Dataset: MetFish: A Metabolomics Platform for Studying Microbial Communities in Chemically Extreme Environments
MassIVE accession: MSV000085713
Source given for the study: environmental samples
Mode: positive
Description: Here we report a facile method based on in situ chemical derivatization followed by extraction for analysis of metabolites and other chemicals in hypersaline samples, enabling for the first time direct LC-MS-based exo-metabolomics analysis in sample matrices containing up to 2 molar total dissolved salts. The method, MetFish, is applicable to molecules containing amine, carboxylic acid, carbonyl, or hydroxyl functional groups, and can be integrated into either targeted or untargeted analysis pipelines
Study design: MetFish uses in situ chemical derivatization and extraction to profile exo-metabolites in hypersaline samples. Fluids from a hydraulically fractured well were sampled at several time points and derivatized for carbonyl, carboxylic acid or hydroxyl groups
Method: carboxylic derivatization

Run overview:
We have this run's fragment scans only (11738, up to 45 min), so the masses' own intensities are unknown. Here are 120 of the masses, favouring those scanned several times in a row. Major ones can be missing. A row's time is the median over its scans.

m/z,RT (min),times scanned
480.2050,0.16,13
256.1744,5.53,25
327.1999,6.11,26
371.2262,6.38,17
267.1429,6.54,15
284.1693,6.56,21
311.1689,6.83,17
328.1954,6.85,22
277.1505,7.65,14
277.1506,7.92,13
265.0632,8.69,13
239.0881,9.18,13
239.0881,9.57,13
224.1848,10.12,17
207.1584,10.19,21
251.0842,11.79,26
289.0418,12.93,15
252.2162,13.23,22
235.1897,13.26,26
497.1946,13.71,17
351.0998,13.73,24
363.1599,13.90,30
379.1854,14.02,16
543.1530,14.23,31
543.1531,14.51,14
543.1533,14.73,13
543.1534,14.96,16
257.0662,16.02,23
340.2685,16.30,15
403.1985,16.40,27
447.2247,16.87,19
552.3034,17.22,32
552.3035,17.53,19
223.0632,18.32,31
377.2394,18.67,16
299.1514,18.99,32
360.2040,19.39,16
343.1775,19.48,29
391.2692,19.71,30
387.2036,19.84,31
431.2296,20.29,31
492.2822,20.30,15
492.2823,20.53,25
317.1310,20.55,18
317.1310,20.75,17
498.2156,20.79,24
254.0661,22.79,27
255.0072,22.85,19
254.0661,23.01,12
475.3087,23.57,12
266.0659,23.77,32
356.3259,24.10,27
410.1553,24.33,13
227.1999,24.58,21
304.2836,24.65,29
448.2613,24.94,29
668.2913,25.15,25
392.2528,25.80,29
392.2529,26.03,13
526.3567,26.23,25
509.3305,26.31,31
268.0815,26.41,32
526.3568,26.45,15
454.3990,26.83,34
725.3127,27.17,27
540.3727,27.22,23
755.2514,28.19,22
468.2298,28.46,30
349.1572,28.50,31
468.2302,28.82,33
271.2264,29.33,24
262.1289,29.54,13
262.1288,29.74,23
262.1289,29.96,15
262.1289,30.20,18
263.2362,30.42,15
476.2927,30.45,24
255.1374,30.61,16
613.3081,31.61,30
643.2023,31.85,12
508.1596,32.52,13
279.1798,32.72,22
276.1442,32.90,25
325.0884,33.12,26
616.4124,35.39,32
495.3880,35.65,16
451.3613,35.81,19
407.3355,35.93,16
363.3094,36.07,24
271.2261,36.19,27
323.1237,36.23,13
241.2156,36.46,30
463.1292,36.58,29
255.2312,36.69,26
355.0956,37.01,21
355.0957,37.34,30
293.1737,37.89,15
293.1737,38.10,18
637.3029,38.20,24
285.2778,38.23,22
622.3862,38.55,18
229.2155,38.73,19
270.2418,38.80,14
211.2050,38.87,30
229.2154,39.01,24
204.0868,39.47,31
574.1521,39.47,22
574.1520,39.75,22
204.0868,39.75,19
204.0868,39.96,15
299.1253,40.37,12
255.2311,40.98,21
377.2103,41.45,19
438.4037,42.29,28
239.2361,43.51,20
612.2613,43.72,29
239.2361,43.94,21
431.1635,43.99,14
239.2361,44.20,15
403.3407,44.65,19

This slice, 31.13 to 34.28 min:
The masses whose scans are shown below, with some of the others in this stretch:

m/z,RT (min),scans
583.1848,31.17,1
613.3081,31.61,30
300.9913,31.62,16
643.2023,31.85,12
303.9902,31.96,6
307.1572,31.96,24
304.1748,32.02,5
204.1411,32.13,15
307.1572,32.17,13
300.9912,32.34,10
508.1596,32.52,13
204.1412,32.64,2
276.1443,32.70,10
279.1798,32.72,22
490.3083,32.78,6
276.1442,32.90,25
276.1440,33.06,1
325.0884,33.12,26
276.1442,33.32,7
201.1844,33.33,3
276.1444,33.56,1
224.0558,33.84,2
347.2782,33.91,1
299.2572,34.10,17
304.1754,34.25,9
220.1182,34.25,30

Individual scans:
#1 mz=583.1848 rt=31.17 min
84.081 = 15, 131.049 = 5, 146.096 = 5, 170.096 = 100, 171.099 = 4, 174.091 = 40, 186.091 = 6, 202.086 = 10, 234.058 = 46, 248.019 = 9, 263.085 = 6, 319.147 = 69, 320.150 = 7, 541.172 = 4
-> Low-mass fragments fit 146.096 C10H12N+, 84.081 C5H10N+. Commonly read as 84.081 (lysine or pipecolate immonium), though other structures fit.

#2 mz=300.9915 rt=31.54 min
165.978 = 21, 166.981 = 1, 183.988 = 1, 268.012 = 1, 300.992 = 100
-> C14H9N2S3+; most likely C14H8N2S3 as [M+H]+. No structure assigned.
Assigned peaks:
300.992 = C14H9N2S3+ precursor
165.978 = C7H4NS2+ (loss of C7H5NS)
Structure candidates for C14H8N2S3 [M+H]+, most likely first:
0.27 2-(1,3-benzothiazol-2-ylsulfanyl)-1,3-benzothiazole, c1ccc2sc(Sc3nc4ccccc4s3)nc2c1
0.06 1-isothiocyanato-4-(4-isothiocyanatophenyl)sulfanylbenzene, S=C=Nc1ccc(Sc2ccc(N=C=S)cc2)cc1
0.67 other

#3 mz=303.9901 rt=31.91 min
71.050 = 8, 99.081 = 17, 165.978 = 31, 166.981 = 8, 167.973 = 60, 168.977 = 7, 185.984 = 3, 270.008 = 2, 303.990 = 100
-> Likely inorganic or metal-containing ion.

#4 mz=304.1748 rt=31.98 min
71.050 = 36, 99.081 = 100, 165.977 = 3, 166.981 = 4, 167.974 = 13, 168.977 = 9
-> Tentative formulas, best first: C14H26NO6+, score 0.63. Under C14H26NO6+: assigned ions: 99.081 C6H11O+, 71.050 C4H7O+.

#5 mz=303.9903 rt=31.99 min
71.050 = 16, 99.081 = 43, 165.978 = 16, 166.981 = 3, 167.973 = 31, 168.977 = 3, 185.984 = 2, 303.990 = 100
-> Likely inorganic or metal-containing ion. A better scan would help confirm this.

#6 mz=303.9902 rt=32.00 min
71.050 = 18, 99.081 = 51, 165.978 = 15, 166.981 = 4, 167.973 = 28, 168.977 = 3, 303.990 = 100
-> Likely inorganic or metal-containing ion. A better scan would help confirm this.

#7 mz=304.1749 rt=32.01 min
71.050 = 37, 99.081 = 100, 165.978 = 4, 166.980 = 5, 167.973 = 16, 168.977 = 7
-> Tentative formulas, best first: C14H26NO6+, score 0.54. Under C14H26NO6+: fragment formulas: 99.081 C6H11O+, 71.050 C4H7O+.

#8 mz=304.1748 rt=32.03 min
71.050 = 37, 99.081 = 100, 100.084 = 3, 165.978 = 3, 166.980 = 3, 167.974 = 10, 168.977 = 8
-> Tentative formulas, best first: C14H26NO6+, score 0.63. Under C14H26NO6+: assigned product ions: 99.081 C6H11O+, 71.050 C4H7O+.

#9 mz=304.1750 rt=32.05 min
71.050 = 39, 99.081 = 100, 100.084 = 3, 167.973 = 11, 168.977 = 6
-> Tentative formulas, best first: C14H26NO6+, score 0.53. Under C14H26NO6+: fragments: 99.081 C6H11O+, 71.050 C4H7O+.

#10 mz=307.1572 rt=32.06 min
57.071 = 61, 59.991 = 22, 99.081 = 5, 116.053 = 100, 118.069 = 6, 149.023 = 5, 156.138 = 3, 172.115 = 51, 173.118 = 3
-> Low-mass fragments fit 99.081 C6H11O+, 57.071 C4H9+.

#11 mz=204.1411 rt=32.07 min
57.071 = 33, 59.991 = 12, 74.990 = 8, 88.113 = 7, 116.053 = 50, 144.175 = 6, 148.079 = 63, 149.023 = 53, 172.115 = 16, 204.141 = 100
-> C10H22NOS+; most likely C10H21NOS as [M+H]+. No structure assigned. Likely class: Organonitrogen compounds.
Assigned peaks:
204.141 = C10H22NOS+ precursor
172.115 = C9H18NS+ (loss of CH4O)
148.079 = C6H14NOS+ (loss of C4H8)
144.175 = C9H22N+ (loss of COS)
116.053 = C5H10NS+ (loss of C5H12O)
88.113 = C5H14N+ (loss of C5H8OS)
74.990 = C2H3OS+ (loss of C8H19N)
59.991 = CH2NS+ (loss of C9H20O)
57.071 = C4H9+ (loss of C6H13NOS)
Structure candidates for C10H21NOS [M+H]+, most likely first:
0.53 O-methyl N,N-dibutylcarbamothioate, CCCCN(CCCC)C(=S)OC
0.47 other

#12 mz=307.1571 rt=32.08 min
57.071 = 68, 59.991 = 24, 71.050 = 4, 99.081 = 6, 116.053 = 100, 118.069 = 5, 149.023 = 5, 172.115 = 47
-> Low-mass fragments fit 99.081 C6H11O+, 57.071 C4H9+.

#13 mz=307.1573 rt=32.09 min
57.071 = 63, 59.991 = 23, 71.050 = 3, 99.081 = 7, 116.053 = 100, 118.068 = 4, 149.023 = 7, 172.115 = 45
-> Low-mass fragments fit 99.081 C6H11O+, 57.071 C4H9+.

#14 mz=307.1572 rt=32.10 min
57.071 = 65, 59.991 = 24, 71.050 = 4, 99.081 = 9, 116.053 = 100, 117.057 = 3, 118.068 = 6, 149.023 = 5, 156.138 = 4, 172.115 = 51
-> Low-mass fragments fit 99.081 C6H11O+, 57.071 C4H9+.

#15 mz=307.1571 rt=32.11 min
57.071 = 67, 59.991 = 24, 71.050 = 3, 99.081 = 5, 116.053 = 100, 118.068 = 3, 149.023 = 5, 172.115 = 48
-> Low-mass fragments fit 99.081 C6H11O+, 57.071 C4H9+.

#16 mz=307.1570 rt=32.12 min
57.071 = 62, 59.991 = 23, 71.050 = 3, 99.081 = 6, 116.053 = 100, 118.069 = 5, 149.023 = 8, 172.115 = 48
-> Low-mass fragments fit 99.081 C6H11O+, 57.071 C4H9+.

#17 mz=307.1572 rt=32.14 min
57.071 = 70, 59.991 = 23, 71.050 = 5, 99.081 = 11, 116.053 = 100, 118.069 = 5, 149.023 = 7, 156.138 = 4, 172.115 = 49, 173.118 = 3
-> Low-mass fragments fit 99.081 C6H11O+, 57.071 C4H9+.

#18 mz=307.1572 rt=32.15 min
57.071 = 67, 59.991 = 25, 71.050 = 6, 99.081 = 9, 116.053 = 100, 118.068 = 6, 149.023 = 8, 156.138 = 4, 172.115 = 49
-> Low-mass fragments fit 99.081 C6H11O+, 71.050 C4H7O+, 57.071 C4H9+.

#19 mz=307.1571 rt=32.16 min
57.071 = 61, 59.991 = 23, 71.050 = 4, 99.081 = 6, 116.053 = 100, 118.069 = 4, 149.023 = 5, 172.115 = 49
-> Low-mass fragments fit 99.081 C6H11O+, 57.071 C4H9+.

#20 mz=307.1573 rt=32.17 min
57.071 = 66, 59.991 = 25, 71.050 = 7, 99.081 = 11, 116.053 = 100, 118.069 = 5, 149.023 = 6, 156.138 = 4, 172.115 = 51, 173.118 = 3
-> Low-mass fragments fit 99.081 C6H11O+, 71.050 C4H7O+, 57.071 C4H9+.

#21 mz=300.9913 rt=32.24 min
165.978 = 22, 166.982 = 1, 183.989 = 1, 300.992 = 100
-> C14H9N2S3+; most likely C14H8N2S3 as [M+H]+. No structure assigned.
Assigned peaks:
300.992 = C14H9N2S3+ precursor
165.978 = C7H4NS2+ (loss of C7H5NS)
Structure candidates for C14H8N2S3 [M+H]+, most likely first:
0.27 2-(1,3-benzothiazol-2-ylsulfanyl)-1,3-benzothiazole, c1ccc2sc(Sc3nc4ccccc4s3)nc2c1
0.06 1-isothiocyanato-4-(4-isothiocyanatophenyl)sulfanylbenzene, S=C=Nc1ccc(Sc2ccc(N=C=S)cc2)cc1
0.67 other

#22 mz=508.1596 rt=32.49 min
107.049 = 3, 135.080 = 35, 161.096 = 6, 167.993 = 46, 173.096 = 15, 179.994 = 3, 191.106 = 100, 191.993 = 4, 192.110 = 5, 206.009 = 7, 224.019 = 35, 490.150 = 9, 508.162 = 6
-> C28H30NO4S2+; most likely C28H29NO4S2 as [M+H]+. No structure assigned. Likely class: Benzothiazoles.
Assigned peaks:
508.162 = C28H30NO4S2+ precursor
490.150 = C28H28NO3S2+ (loss of H2O)
224.019 = C10H10NOS2+
206.009 = C10H8NS2+
191.106 = C12H15O2+
173.096 = C12H13O+
167.993 = C7H6NS2+
161.096 = C11H13O+
135.080 = C9H11O+
Structure candidates for C28H29NO4S2 [M+H]+, most likely first:
0.21 CC(C)(c1ccc(OCC(O)CSc2nc3ccccc3s2)cc1)c1ccc(OCC2CO2)cc1 (in silico)
0.79 other

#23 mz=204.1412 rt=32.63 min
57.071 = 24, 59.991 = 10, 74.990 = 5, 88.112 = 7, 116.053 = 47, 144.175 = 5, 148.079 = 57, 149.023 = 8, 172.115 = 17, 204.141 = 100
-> C10H22NOS+; most likely C10H21NOS as [M+H]+. No structure assigned. Likely class: Organonitrogen compounds.
Assigned peaks:
204.141 = C10H22NOS+ precursor
172.115 = C9H18NS+ (loss of CH4O)
148.079 = C6H14NOS+ (loss of C4H8)
144.175 = C9H22N+ (loss of COS)
116.053 = C5H10NS+ (loss of C5H12O)
88.112 = C5H14N+ (loss of C5H8OS)
74.990 = C2H3OS+ (loss of C8H19N)
59.991 = CH2NS+ (loss of C9H20O)
57.071 = C4H9+ (loss of C6H13NOS)
Structure candidates for C10H21NOS [M+H]+, most likely first:
0.53 O-methyl N,N-dibutylcarbamothioate, CCCCN(CCCC)C(=S)OC
0.47 other

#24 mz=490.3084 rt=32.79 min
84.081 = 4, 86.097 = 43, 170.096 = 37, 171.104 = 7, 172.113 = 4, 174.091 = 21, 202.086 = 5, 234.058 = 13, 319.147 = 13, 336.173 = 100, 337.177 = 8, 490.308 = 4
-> C27H44N3O3S+; most likely C27H43N3O3S as [M+H]+. No structure assigned. Likely class: Naphthalenes.
Assigned peaks:
490.308 = C27H44N3O3S+ precursor
234.058 = C12H12NO2S+
202.086 = C12H12NO2+
174.091 = C11H12NO+
172.113 = C12H14N+
170.096 = C12H12N+
86.097 = C5H12N+
Structure candidates for C27H43N3O3S [M+H]+, most likely first:
0.15 CCCCCCCCCC(=O)NCCCCCNS(=O)(=O)c1cccc2c(N(C)C)cccc12 (in silico)
0.85 other

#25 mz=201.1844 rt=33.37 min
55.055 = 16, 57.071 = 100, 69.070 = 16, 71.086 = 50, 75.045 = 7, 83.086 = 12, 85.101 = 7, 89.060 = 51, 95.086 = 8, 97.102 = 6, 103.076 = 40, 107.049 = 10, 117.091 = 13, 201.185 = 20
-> Likely Dodecanoic acid, CCCCCCCCCCCC(=O)O or a close isomer (C12H24O2, [M+H]+). Likely class: Fatty Acyls.
Assigned peaks:
201.185 = C12H25O2+ precursor
117.091 = C6H13O2+ (loss of C6H12)
103.076 = C5H11O2+ (loss of C7H14)
97.102 = C7H13+ (loss of C5H12O2)
95.086 = C7H11+
85.101 = C6H13+ (loss of C6H12O2)
83.086 = C6H11+ (loss of C6H14O2)
75.045 = C3H7O2+ (loss of C9H18)
71.086 = C5H11+ (loss of C7H14O2)
69.070 = C5H9+ (loss of C7H16O2)
57.071 = C4H9+ (loss of C8H16O2)
55.055 = C4H7+ (loss of C8H18O2)
Structure candidates for C12H24O2 [M+H]+, most likely first:
0.31 Dodecanoic acid, CCCCCCCCCCCC(=O)O
0.69 other

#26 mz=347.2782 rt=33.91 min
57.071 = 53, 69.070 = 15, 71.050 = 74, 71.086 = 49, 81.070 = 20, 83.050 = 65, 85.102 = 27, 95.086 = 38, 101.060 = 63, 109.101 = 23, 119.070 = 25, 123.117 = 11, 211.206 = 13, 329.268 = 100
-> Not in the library, but it fragments like MG 14:0 offset by +44.0262 = +C2H4O. That gives C19H38O5 ([M+H]+). Treat the relationship as a lead only.
Assigned peaks:
329.268 = C19H37O4+ (loss of H2O)
211.206 = C14H27O+ (loss of C5H12O4)
123.117 = C9H15+
119.070 = C5H11O3+
109.101 = C8H13+
101.060 = C5H9O2+
95.086 = C7H11+
85.102 = C6H13+
81.070 = C6H9+
71.086 = C5H11+
69.070 = C5H9+
57.071 = C4H9+

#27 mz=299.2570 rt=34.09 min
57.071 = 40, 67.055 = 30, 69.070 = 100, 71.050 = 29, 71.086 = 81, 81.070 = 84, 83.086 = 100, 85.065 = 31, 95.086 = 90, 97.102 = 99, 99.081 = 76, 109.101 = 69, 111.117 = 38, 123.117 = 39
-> Composition C18H35O3+; not identified further.
Assigned peaks:
123.117 = C9H15+ (loss of C9H20O3)
111.117 = C8H15+ (loss of C10H20O3)
109.101 = C8H13+ (loss of C10H22O3)
99.081 = C6H11O+
97.102 = C7H13+
95.086 = C7H11+
85.065 = C5H9O+
83.086 = C6H11+
81.070 = C6H9+
71.086 = C5H11+
71.050 = C4H7O+
69.070 = C5H9+
67.055 = C5H7+
57.071 = C4H9+

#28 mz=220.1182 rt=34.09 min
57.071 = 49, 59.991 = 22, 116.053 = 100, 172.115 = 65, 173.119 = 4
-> C10H22NS2+; most likely C10H21NS2 as [M+H]+. No structure assigned.
Assigned peaks:
172.115 = C9H18NS+ (loss of CH4S)
116.053 = C5H10NS+ (loss of C5H12S)
59.991 = CH2NS+ (loss of C9H20S)
57.071 = C4H9+ (loss of C6H13NS2)
Structure candidates for C10H21NS2 [M+H]+, most likely first:
0.18 methyl N,N-dibutylcarbamodithioate, CCCCN(CCCC)C(=S)SC (in silico)
0.13 methyl N,N-bis(2-methylpropyl)carbamodithioate, CSC(=S)N(CC(C)C)CC(C)C
0.69 other

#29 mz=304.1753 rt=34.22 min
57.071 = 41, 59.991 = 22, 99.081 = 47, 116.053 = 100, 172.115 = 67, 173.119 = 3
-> C15H30NOS2+; most likely C15H29NOS2 as [M+H]+. No structure assigned.
Assigned peaks:
172.115 = C9H18NS+ (loss of C6H12OS)
116.053 = C5H10NS+ (loss of C10H20OS)
99.081 = C6H11O+
59.991 = CH2NS+
57.071 = C4H9+
Structure candidates for C15H29NOS2 [M+H]+, most likely first:
0.06 CCCCN(CCCC)C(=S)SCCC(=O)CCC (in silico)
0.05 CCCCN(CCCC)C(=S)SC(C)(C)CC(C)=O (in silico)
0.89 other

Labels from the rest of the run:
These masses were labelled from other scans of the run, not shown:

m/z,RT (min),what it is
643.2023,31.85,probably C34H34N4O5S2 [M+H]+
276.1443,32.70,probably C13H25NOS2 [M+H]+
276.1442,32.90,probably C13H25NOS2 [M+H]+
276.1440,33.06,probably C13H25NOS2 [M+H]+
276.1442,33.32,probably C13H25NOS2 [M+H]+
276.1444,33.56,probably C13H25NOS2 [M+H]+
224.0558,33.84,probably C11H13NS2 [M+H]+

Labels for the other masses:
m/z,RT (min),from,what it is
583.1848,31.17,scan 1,unlabelled
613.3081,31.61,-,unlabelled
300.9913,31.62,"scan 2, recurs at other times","probably C14H8N2S3 [M+H]+ (perhaps background, or a peak's tail)"
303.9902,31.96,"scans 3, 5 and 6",probably an inorganic or metal-containing ion
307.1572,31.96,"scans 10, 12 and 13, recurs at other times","unlabelled (perhaps background, or a peak's tail)"
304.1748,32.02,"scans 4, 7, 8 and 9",unlabelled
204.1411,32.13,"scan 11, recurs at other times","probably C10H21NOS [M+H]+ (perhaps background, or a peak's tail)"
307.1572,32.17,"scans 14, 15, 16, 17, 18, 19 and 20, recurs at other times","unlabelled (perhaps background, or a peak's tail)"
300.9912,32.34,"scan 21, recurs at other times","probably C14H8N2S3 [M+H]+ (perhaps background, or a peak's tail)"
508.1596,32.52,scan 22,probably C28H29NO4S2 [M+H]+
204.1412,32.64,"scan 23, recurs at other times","probably C10H21NOS [M+H]+ (perhaps background, or a peak's tail)"
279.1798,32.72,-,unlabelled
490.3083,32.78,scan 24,probably C27H43N3O3S [M+H]+
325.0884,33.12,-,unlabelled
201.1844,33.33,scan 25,"likely Dodecanoic acid or an isomer, C12H24O2 [M+H]+"
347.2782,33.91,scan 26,probably C19H38O5 [M+H]+
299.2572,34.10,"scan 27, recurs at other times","C18H35O3+ (perhaps background, or a peak's tail)"
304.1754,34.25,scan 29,probably C15H29NOS2 [M+H]+
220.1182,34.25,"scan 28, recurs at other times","probably C10H21NS2 [M+H]+ (perhaps background, or a peak's tail)"